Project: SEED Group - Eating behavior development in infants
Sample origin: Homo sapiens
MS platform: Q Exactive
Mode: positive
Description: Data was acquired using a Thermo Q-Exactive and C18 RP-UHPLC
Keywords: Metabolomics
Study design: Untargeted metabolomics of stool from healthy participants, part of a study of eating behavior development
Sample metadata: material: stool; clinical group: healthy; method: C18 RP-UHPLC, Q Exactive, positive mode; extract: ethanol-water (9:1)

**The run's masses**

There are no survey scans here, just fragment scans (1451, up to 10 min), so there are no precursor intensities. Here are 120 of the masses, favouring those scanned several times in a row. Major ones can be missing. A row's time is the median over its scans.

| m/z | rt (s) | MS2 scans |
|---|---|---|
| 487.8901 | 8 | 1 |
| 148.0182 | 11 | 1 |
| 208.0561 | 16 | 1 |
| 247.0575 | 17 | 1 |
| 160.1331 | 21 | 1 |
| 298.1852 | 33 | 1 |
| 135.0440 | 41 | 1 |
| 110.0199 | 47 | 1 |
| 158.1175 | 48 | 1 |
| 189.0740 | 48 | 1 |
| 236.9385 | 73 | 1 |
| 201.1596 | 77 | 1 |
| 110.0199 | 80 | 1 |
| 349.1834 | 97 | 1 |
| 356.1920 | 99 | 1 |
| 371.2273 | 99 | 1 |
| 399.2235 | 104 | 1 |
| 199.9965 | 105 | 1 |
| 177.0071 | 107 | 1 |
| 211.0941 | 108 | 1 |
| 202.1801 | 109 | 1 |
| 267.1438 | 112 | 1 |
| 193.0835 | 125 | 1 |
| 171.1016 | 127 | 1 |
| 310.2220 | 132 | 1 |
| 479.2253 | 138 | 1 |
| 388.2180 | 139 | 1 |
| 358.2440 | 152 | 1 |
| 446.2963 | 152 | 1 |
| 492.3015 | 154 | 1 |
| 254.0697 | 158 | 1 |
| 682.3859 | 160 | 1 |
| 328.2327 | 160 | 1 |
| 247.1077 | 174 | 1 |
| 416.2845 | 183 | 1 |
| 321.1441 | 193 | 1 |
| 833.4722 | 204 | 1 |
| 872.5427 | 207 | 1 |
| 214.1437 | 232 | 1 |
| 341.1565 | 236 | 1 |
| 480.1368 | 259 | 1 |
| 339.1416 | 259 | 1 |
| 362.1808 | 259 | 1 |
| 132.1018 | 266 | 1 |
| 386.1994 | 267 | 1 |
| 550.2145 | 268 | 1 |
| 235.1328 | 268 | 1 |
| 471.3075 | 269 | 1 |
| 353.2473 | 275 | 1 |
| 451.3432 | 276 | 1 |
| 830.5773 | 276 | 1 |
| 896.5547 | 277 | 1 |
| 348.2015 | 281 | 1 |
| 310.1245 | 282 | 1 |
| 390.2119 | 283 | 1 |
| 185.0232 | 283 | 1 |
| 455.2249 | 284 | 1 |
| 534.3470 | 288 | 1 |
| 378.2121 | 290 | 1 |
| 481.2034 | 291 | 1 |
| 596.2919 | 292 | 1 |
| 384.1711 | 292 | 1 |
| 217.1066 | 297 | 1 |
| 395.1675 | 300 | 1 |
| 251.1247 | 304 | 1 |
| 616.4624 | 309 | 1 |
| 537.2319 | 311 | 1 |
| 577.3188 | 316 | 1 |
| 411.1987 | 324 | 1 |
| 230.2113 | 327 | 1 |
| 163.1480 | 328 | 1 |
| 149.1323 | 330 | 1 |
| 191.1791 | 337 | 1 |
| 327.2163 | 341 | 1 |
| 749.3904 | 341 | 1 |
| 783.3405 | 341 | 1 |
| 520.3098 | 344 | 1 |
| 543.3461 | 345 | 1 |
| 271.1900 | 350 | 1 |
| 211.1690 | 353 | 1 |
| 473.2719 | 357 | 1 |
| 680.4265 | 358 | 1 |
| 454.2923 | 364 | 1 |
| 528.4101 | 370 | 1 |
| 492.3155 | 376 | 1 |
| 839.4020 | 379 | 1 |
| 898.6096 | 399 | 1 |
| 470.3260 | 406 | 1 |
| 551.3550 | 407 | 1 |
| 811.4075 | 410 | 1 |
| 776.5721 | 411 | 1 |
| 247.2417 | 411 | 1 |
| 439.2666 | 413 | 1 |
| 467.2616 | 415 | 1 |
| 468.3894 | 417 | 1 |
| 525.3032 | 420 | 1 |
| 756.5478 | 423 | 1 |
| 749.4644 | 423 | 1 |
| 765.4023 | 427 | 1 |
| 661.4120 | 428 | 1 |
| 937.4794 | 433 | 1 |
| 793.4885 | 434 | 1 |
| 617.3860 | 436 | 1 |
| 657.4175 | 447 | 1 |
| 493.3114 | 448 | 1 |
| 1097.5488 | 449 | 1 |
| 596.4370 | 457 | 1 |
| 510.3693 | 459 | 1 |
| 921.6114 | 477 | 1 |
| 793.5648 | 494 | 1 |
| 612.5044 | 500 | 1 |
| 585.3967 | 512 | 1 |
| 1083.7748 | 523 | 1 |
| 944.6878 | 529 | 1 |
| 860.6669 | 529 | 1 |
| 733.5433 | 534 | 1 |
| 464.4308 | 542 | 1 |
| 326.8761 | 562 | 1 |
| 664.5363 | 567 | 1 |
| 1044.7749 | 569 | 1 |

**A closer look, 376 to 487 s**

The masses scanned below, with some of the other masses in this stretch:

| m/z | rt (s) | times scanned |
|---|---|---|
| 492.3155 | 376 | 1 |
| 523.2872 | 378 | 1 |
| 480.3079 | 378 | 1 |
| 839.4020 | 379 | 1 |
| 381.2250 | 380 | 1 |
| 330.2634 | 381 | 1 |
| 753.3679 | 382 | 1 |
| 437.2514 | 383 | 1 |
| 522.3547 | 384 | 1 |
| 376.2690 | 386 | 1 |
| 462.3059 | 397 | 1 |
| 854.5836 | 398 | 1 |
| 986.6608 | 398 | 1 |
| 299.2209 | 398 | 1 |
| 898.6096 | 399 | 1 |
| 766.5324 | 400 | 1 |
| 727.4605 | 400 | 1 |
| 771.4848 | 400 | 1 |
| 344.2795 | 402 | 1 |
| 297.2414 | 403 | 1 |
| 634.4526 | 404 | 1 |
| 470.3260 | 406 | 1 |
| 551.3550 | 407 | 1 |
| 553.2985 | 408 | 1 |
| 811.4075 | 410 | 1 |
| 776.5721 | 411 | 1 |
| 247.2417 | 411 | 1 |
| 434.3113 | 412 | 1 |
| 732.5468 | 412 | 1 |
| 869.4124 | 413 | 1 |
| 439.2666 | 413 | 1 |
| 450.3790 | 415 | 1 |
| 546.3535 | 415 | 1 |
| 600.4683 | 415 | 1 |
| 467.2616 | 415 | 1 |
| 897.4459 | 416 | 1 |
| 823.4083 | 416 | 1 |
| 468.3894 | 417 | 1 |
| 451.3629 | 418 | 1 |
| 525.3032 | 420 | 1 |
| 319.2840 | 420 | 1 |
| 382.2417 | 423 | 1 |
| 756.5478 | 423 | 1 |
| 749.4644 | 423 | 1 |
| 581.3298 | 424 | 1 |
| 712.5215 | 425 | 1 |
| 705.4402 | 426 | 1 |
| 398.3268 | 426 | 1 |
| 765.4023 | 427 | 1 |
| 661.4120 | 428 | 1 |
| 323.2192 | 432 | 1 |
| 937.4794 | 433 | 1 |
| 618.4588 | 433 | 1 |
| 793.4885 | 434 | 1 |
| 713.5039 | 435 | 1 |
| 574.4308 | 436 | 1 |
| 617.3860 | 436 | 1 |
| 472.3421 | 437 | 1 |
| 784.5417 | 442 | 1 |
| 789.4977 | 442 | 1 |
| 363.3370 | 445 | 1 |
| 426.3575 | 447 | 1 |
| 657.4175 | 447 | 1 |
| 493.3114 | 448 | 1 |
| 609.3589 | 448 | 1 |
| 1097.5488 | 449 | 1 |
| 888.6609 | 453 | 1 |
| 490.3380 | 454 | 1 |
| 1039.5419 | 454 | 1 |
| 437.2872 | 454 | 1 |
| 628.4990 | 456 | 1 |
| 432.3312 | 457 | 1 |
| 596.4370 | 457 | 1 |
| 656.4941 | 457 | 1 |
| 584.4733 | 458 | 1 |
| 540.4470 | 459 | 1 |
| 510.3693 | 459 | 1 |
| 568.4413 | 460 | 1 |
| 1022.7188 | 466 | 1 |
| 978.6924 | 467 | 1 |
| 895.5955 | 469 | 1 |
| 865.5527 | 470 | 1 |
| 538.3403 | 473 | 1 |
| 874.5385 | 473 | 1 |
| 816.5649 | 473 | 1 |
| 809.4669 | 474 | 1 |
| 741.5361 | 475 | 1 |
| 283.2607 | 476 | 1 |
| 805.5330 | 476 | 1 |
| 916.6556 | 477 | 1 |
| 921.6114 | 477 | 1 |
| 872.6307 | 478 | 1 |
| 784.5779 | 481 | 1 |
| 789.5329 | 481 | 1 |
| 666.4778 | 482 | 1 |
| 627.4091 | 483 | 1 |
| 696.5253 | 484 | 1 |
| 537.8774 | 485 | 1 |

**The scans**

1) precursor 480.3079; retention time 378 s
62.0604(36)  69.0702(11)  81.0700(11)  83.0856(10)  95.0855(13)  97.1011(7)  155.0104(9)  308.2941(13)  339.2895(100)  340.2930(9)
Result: Fragments are those of a lysophosphatidylethanolamine. Mass fits LPE 18:1, C23H46NO7P, as [M+H]+.

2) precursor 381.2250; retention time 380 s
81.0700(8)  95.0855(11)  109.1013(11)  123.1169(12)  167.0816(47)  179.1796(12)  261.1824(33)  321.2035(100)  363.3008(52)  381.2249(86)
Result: Ion C19H34NaO6+, likely [M+Na]+ of C19H34O6; structure open.

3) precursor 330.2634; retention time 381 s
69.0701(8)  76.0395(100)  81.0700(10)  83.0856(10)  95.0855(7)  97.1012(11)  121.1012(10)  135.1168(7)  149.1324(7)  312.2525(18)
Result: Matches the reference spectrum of 3-hydroxyhexadecanoyl glycine. Formula C18H35NO4, ion [M+H]+, structure C(CCCCCCCCCCCC)C(O)CC(=O)NCC(=O)O. Chain, branch and double-bond positions are not determined.

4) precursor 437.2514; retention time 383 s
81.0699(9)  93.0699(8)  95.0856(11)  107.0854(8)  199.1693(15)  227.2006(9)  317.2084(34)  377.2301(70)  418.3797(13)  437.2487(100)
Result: Ion C22H38NaO7+, likely [M+Na]+ of C22H38O7; structure open.

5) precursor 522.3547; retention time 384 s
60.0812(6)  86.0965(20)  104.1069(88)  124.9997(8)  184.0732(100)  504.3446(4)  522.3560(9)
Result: Level 3: LPC 18:1 | C26H52NO7P | [M+H]+.

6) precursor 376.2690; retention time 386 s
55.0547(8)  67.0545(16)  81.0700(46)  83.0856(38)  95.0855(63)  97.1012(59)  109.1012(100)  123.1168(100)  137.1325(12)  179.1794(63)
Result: Ion C19H38NO6+, likely [M+NH4]+ of C19H34O6; structure open.
Ranked candidates for C19H34O6 [M+NH4]+: (8,10-diacetyloxy-5,7,9-trimethyldecyl) acetate, CC(=O)OCCCCC(C)CC(C)C(OC(C)=O)C(C)COC(C)=O: 8%; 2,2-bis(acetyloxymethyl)undecyl acetate, CCCCCCCCCC(COC(C)=O)(COC(C)=O)COC(C)=O: 6%; CCCCCCCCCCC(OC(C)=O)C(COC(C)=O)OC(C)=O (in silico): 3%; other: 83%

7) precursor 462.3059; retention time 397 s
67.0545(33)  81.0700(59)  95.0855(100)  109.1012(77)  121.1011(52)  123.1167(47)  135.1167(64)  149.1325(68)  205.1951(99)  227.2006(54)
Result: Ion C23H44NO8+, likely [M+NH4]+ of C23H40O8; structure open.

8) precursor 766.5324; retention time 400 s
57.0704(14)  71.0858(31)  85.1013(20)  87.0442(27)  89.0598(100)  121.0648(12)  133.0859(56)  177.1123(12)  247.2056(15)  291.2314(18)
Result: [M+NH4]+ of C39H72O13; a weak lead is CCCCCCCCCc1ccc(OCCOCCOCCOCCOCCOCCOCCOCCOCCOCCOCCOCCO)cc1 or something close to it.
Ranked candidates for C39H72O13 [M+NH4]+: CCCCCCCCCc1ccc(OCCOCCOCCOCCOCCOCCOCCOCCOCCOCCOCCOCCO)cc1: 33%; CCCCCCC(C)(C)c1ccc(OCCOCCOCCOCCOCCOCCOCCOCCOCCOCCOCCOCCO)cc1: 4%; other: 63%

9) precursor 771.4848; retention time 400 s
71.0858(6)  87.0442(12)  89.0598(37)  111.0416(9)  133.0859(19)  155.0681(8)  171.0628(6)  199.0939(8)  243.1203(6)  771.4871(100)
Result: Appears at about the same time as scan 8, and together they fit one molecule, C39H72O13, as [M+NH4]+ there and [M+Na]+ here. That would make the ion C39H72NaO13+.
Ranked candidates for C39H72O13 [M+Na]+: CCCCCCC(C)(C)c1ccc(OCCOCCOCCOCCOCCOCCOCCOCCOCCOCCOCCOCCO)cc1: 14%; CCCCCCCCCc1ccc(OCCOCCOCCOCCOCCOCCOCCOCCOCCOCCOCCOCCO)cc1: 11%; other: 75%

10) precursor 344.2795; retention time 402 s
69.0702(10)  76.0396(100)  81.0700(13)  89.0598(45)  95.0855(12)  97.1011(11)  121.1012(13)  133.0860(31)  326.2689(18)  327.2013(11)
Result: Composition C19H38NO4+; not identified further.

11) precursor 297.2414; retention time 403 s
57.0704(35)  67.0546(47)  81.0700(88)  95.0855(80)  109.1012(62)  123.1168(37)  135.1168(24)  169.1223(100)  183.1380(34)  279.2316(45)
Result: Composition C18H33O3+; not identified further.

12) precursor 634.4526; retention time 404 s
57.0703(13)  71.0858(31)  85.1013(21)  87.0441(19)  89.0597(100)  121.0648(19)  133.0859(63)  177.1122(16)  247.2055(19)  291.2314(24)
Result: Neutral formula C33H60O10 ([M+NH4]+); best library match Nonoxynol-9, SMILES CCCCCCCCCc1ccc(OCCOCCOCCOCCOCCOCCOCCOCCOCCO)cc1.

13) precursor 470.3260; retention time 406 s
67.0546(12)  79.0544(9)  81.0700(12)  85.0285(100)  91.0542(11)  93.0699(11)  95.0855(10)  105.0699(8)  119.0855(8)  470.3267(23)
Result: Composition C29H44NO4+; not identified further. Class: Fatty Acyls.

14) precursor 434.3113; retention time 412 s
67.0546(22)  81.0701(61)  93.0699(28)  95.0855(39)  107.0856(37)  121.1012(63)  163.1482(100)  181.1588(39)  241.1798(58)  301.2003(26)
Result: Ion C22H44NO7+, likely [M+NH4]+ of C22H40O7; structure open.

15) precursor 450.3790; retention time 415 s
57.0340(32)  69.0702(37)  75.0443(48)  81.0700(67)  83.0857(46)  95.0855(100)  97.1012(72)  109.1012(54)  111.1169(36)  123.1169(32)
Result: Ion C24H52NO6+, likely [M+NH4]+ of C24H48O6; structure open.

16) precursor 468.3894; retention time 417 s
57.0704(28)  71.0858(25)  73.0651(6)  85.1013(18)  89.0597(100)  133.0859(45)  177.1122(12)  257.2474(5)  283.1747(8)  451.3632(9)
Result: [M+NH4]+ of C24H50O7; a weak lead is Hexaethylene glycol monododecyl ether, CCCCCCCCCCCCOCCOCCOCCOCCOCCOCCO or something close to it.

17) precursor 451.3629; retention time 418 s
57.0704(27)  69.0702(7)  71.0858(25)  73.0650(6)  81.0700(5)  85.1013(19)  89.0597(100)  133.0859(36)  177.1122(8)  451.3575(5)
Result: Comes out with scan 16, and the two masses fit one molecule, C24H50O7, as [M+NH4]+ there and [M+H]+ here. That would make the ion C24H51O7+.

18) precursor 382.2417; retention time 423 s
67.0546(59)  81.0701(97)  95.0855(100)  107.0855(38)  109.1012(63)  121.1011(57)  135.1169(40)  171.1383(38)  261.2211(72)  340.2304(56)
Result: Formula candidates: C21H36NO3S+ 0.69. If right, neutral C21H35NO3S, [M+H]+. Neutral losses: C2H2O to 340.2304. Fragments with one fitting formula: 121.1011 C9H13+, 109.1012 C8H13+, 95.0855 C7H11+, 81.0701 C6H9+, 67.0546 C5H7+.

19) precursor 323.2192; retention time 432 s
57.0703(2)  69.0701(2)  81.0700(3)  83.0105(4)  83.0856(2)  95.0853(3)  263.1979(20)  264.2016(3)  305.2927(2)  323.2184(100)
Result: Ion C17H32NaO4+, likely [M+Na]+ of C17H32O4; structure open.

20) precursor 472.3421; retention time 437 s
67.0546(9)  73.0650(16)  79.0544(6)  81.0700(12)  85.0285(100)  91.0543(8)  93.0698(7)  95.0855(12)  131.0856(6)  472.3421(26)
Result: [M+H]+ of CAR 22:6, C29H45NO4 (rule-based lipid annotation).

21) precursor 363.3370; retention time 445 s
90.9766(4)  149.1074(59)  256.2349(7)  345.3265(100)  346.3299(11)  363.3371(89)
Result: Ion C23H43N2O+, likely [M+H]+ of C23H42N2O; structure open.

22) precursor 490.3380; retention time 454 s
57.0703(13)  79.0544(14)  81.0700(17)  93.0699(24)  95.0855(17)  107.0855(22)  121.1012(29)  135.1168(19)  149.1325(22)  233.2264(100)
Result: Ion C25H48NO8+, likely [M+NH4]+ of C25H44O8; structure open.

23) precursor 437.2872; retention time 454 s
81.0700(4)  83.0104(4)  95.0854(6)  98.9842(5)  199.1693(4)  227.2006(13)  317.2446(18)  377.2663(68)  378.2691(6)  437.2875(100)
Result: Ion C23H42NaO6+, likely [M+Na]+ of C23H42O6; structure open.
Ranked candidates for C23H42O6 [M+Na]+: methyl 9,10-diacetyloxyoctadecanoate, CCCCCCCCC(OC(C)=O)C(CCCCCCCC(=O)OC)OC(C)=O: 26%; methyl 9,13-diacetyloxyoctadecanoate, CCCCCC(CCCC(CCCCCCCC(=O)OC)OC(C)=O)OC(C)=O: 4%; other: 70%

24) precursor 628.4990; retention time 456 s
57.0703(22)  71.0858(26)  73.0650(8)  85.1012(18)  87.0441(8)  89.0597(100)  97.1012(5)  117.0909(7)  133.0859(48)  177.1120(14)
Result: Level 3: related to the [M+NH4]+ ion of Polidocanol, CCCCCCCCCCCCOCCOCCOCCOCCOCCOCCOCCOCCOCCO, with +C2H4 (+28.0313 Da). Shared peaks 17, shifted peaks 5. Ion C32H70NO10+, neutral C32H66O10. Reads as C2H4 more (chain two carbons longer, or two methyls).

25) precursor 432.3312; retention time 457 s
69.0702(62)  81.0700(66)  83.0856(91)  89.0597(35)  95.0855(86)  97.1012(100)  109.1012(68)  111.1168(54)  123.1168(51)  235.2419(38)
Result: Comes out with scan 23, and the two masses fit one molecule, C23H42O6, as [M+Na]+ there and [M+NH4]+ here. That would make the ion C23H46NO6+.

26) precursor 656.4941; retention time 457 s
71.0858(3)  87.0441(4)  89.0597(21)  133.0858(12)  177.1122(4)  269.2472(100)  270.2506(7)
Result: Ion C33H70NO11+, likely [M+NH4]+ of C33H66O11; structure open.
Ranked candidates for C33H66O11 [M+NH4]+: CCCCCCCCCCCCCCC(=O)OCCOCCOCCOCCOCCOCCOCCOCCOCCO (in silico): 16%; CC(C)CCCCCCCCCCCC(=O)OCCOCCOCCOCCOCCOCCOCCOCCOCCO (in silico): 3%; other: 81%

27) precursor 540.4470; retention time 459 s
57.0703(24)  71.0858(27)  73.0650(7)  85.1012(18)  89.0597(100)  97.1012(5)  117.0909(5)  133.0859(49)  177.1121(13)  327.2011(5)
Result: Ion C28H62NO8+, likely [M+NH4]+ of C28H58O8; structure open.
Ranked candidates for C28H58O8 [M+NH4]+: CCCCCCCCCCCCCCOCCOCCOCCOCCOCCOCCOCCO: 48%; other: 52%

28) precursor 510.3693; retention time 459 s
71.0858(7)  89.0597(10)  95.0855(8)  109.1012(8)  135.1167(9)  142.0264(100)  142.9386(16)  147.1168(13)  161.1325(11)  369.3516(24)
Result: [M+H]+ of C29H52NO4P; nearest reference CC(C)CCCC(C)C1CCC2C3CC=C4CC(OP(=O)(O)OCCN)CCC4(C)C3CCC12C, or a close isomer.

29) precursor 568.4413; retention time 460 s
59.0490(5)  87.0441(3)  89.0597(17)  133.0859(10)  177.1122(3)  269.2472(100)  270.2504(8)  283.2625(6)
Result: Ion C29H62NO9+, likely [M+NH4]+ of C29H58O9; structure open.
Ranked candidates for C29H58O9 [M+NH4]+: CCCCCCCCCCCCCCC(=O)OCCOCCOCCOCCOCCOCCOCCO (in silico): 16%; other: 84%

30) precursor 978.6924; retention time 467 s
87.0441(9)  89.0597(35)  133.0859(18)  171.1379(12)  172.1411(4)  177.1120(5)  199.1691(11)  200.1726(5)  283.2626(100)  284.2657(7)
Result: Ion C48H100NO18+, likely [M+NH4]+ of C48H96O18; structure open.
Ranked candidates for C48H96O18 [M+NH4]+: CCCCCCCCCCCCCCCC(=O)OCCOCCOCCOCCOCCOCCOCCOCCOCCOCCOCCOCCOCCOCCOCCOCCO (in silico): 22%; other: 78%

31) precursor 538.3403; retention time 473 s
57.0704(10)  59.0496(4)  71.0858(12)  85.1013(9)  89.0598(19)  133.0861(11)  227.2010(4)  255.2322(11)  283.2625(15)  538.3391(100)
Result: Formula candidates: C26H52NO8S+ 0.27. Fragments with one fitting formula: 89.0598 C4H9O2+, 85.1013 C6H13+, 71.0858 C5H11+, 59.0496 C3H7O+, 57.0704 C4H9+. Possible markers: 89.0598 (polyethylene glycol unit).

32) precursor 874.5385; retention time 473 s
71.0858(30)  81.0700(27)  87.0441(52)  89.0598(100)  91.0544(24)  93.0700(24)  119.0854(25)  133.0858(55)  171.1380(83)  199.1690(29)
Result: Fragments with one fitting formula: 171.1380 C10H19O2+, 89.0598 C4H9O2+, 87.0441 C4H7O2+, 81.0700 C6H9+, 71.0858 C5H11+. Possible markers: 89.0598 (polyethylene glycol unit).

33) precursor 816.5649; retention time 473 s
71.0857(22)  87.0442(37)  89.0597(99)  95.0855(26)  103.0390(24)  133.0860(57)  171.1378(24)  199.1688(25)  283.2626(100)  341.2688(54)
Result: Ion C40H82NO15+, likely [M+NH4]+ of C40H78O15; structure open.
Ranked candidates for C40H78O15 [M+NH4]+: CCCCCCCCCCCCCCCC(=O)OCCOCCOCCOCCOCCOCCOCCOCCOCCOCCOCCOCC(=O)O: 49%; other: 51%

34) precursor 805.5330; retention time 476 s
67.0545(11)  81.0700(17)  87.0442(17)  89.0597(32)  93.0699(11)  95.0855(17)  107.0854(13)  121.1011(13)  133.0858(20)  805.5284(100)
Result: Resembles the [M+H]+ spectrum of Mogroside II-A (CC(CCC(OC1OC(CO)C(O)C(O)C1OC1OC(CO)C(O)C(O)C1O)C(C)(C)O)C1CCC2(C)C3CC=C4C(CCC(O)C4(C)C)C3(C)C(O)CC12C, m/z 801.4995); the precursor differs by +H4. (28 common, 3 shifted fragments) Formula C42H76O14, [M+H]+. Treat the relationship as a lead only.

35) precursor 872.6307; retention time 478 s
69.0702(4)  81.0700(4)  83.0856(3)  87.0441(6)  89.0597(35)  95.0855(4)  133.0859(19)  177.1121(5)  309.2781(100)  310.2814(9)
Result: Ion C44H90NO15+, likely [M+NH4]+ of C44H86O15; structure open.
Ranked candidates for C44H86O15 [M+NH4]+: CCCCCCCCC=CCCCCCCCC(=O)OCCOCCOCCOCCOCCOCCOCCOCCOCCOCCOCCOCCOCCO (in silico): 20%; other: 80%

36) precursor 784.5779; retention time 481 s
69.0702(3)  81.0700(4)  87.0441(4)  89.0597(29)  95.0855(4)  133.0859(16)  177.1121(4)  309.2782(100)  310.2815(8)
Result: Ion C40H82NO13+, likely [M+NH4]+ of C40H78O13; structure open.
Ranked candidates for C40H78O13 [M+NH4]+: CCCCCCCCC=CCCCCCCCC(=O)OCCOCCOCCOCCOCCOCCOCCOCCOCCOCCOCCO (in silico): 20%; other: 80%

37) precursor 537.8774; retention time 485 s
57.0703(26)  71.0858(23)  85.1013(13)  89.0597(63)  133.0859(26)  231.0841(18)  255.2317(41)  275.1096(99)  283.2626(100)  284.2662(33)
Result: Fragments with one fitting formula: 89.0597 C4H9O2+, 85.1013 C6H13+, 71.0858 C5H11+, 57.0703 C4H9+. Possible markers: 89.0597 (polyethylene glycol unit).

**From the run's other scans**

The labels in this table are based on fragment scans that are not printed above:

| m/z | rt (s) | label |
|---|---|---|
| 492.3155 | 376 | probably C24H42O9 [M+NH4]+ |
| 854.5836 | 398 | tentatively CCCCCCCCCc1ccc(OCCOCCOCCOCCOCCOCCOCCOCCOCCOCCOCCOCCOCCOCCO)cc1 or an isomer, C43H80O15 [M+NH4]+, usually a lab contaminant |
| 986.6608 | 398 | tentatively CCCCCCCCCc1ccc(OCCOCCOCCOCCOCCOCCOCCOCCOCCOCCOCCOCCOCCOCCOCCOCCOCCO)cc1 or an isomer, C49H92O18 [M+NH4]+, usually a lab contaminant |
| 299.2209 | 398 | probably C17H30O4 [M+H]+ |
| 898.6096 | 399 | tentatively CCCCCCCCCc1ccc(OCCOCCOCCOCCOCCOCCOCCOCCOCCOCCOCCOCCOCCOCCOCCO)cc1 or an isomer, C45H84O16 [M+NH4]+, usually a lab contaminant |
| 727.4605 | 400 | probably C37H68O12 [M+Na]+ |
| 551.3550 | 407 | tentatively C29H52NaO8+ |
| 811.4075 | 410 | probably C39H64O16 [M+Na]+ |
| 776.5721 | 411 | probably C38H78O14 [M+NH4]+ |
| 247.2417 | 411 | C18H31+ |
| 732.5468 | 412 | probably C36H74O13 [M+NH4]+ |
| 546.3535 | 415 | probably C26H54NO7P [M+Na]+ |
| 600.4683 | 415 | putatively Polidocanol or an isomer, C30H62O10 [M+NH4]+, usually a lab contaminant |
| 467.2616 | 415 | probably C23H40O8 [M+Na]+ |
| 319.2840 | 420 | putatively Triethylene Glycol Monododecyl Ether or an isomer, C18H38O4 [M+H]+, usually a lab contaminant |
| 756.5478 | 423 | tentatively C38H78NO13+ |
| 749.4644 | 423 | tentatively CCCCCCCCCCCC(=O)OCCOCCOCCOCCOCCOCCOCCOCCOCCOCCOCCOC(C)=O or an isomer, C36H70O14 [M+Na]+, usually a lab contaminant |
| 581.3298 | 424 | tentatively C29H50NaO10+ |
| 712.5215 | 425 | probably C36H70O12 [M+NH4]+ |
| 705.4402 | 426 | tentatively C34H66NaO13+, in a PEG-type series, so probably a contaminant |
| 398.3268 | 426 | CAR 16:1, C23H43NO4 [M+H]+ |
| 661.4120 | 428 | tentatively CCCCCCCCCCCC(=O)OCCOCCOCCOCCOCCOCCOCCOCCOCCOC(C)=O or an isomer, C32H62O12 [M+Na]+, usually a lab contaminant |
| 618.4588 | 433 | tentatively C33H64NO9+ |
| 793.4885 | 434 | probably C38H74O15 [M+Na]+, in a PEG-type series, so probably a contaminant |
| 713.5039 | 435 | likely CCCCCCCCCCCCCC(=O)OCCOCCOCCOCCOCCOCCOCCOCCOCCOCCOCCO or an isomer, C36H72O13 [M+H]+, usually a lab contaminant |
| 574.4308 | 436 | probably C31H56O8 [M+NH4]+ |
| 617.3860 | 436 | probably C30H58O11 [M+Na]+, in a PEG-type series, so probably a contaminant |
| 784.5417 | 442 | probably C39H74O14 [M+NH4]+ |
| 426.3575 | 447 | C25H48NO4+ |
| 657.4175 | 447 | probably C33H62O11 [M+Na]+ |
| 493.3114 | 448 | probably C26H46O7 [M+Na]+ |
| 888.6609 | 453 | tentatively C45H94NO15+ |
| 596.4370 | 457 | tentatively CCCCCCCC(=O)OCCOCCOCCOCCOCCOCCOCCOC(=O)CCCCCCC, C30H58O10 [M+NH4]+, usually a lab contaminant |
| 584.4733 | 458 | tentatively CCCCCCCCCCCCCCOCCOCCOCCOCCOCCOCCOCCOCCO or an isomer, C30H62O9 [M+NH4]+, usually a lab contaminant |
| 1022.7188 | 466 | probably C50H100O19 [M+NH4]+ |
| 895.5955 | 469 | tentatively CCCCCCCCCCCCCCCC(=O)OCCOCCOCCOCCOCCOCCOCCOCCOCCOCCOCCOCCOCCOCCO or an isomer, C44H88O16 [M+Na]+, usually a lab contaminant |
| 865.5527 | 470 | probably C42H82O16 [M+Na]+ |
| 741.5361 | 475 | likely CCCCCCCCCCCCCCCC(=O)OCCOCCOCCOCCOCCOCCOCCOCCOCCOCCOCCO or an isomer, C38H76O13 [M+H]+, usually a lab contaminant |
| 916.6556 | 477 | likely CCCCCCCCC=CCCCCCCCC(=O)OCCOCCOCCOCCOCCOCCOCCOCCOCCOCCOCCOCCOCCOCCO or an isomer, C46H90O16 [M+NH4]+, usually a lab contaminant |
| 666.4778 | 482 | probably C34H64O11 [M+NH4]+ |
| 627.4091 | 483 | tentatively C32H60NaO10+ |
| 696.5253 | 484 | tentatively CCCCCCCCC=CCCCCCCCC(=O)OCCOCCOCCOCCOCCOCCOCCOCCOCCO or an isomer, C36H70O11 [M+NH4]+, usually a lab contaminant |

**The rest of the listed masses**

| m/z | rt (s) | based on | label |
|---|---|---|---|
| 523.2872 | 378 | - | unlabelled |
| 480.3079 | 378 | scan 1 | LPE 18:1, C23H46NO7P [M+H]+ |
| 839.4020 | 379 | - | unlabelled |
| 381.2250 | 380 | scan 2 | probably C19H34O6 [M+Na]+ |
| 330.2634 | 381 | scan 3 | putatively 3-hydroxyhexadecanoyl glycine or an isomer, C18H35NO4 [M+H]+ |
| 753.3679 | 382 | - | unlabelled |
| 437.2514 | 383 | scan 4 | probably C22H38O7 [M+Na]+ |
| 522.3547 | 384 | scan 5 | LPC 18:1, C26H52NO7P [M+H]+ |
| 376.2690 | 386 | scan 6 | probably C19H34O6 [M+NH4]+ |
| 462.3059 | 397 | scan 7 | probably C23H40O8 [M+NH4]+ |
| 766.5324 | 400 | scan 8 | tentatively CCCCCCCCCc1ccc(OCCOCCOCCOCCOCCOCCOCCOCCOCCOCCOCCOCCO)cc1 or an isomer, C39H72O13 [M+NH4]+, usually a lab contaminant |
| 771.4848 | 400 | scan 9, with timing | probably [M+Na]+ of the molecule that gives 766.5324 (C39H72O13), usually a lab contaminant |
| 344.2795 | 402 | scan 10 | C19H38NO4+ |
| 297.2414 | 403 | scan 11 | C18H33O3+ |
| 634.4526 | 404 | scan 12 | putatively Nonoxynol-9, C33H60O10 [M+NH4]+, usually a lab contaminant |
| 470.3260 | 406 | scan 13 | C29H44NO4+ |
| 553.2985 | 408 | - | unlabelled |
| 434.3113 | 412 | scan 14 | probably C22H40O7 [M+NH4]+ |
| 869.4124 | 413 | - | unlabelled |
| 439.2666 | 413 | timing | probably [M+Na]+ of the molecule that gives 434.3113 (C22H40O7) |
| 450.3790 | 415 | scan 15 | probably C24H48O6 [M+NH4]+ |
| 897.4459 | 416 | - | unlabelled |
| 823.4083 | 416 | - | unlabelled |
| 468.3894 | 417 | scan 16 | tentatively Hexaethylene glycol monododecyl ether or an isomer, C24H50O7 [M+NH4]+, usually a lab contaminant |
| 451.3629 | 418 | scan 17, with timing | probably [M+H]+ of the molecule that gives 468.3894 (tentatively Hexaethylene glycol monododecyl ether or an isomer), usually a lab contaminant |
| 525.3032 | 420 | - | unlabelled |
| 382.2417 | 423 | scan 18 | unlabelled |
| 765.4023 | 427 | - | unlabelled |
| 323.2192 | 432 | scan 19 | probably C17H32O4 [M+Na]+ |
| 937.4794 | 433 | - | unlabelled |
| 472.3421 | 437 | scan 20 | CAR 22:6, C29H45NO4 [M+H]+ |
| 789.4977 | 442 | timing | probably [M+Na]+ of the molecule that gives 784.5417 (C39H74O14) |
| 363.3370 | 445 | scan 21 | probably C23H42N2O [M+H]+ |
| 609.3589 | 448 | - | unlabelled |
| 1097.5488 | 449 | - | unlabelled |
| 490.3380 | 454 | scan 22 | probably C25H44O8 [M+NH4]+ |
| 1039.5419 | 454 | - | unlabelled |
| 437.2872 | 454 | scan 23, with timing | probably [M+Na]+ of the molecule that gives 432.3312 (C23H42O6) |
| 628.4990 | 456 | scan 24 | probably C32H66O10 [M+NH4]+, in a PEG-type series, so probably a contaminant |
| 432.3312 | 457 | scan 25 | probably C23H42O6 [M+NH4]+ |
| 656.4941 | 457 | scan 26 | probably C33H66O11 [M+NH4]+ |
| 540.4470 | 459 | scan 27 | probably C28H58O8 [M+NH4]+, in a PEG-type series, so probably a contaminant |
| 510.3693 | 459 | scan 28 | tentatively CC(C)CCCC(C)C1CCC2C3CC=C4CC(OP(=O)(O)OCCN)CCC4(C)C3CCC12C or an isomer, C29H52NO4P [M+H]+ |
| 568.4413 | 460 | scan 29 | probably C29H58O9 [M+NH4]+ |
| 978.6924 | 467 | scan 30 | probably C48H96O18 [M+NH4]+ |
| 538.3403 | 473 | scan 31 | unlabelled |
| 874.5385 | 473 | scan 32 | unlabelled |
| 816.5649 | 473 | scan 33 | probably C40H78O15 [M+NH4]+ |
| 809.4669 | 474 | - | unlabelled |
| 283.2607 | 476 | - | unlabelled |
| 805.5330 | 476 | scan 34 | probably C42H76O14 [M+H]+ |
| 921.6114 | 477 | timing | probably [M+Na]+ of the molecule that gives 916.6556 (C46H90O16), usually a lab contaminant |
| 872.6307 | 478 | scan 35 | probably C44H86O15 [M+NH4]+ |
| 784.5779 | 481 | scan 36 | probably C40H78O13 [M+NH4]+ |
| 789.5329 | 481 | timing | probably [M+Na]+ of the molecule that gives 784.5779 (C40H78O13) |
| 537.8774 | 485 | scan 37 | unlabelled |

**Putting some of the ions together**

- At 400 s, 2 masses probably come from one molecule, tentatively CCCCCCCCCc1ccc(OCCOCCOCCOCCOCCOCCOCCOCCOCCOCCOCCOCCO)cc1 or an isomer (C39H72O13), usually a lab contaminant: 766.5324 [M+NH4]+ and 771.4848 [M+Na]+.
- At 412 s, 2 masses probably come from one molecule, C22H40O7: 434.3113 [M+NH4]+ and 439.2666 [M+Na]+.
- At 417 s, 2 masses probably come from one molecule, tentatively Hexaethylene glycol monododecyl ether or an isomer (C24H50O7), usually a lab contaminant: 468.3894 [M+NH4]+ and 451.3629 [M+H]+.
- At 442 s, 2 masses probably come from one molecule, C39H74O14: 784.5417 [M+NH4]+ and 789.4977 [M+Na]+.
- At 457 s, 2 masses probably come from one molecule, C23H42O6: 432.3312 [M+NH4]+ and 437.2872 [M+Na]+.
- At 477 s, 2 masses probably come from one molecule, likely CCCCCCCCC=CCCCCCCCC(=O)OCCOCCOCCOCCOCCOCCOCCOCCOCCOCCOCCOCCOCCOCCO or an isomer (C46H90O16), usually a lab contaminant: 916.6556 [M+NH4]+ and 921.6114 [M+Na]+.
- At 481 s, 2 masses probably come from one molecule, C40H78O13: 784.5779 [M+NH4]+ and 789.5329 [M+Na]+.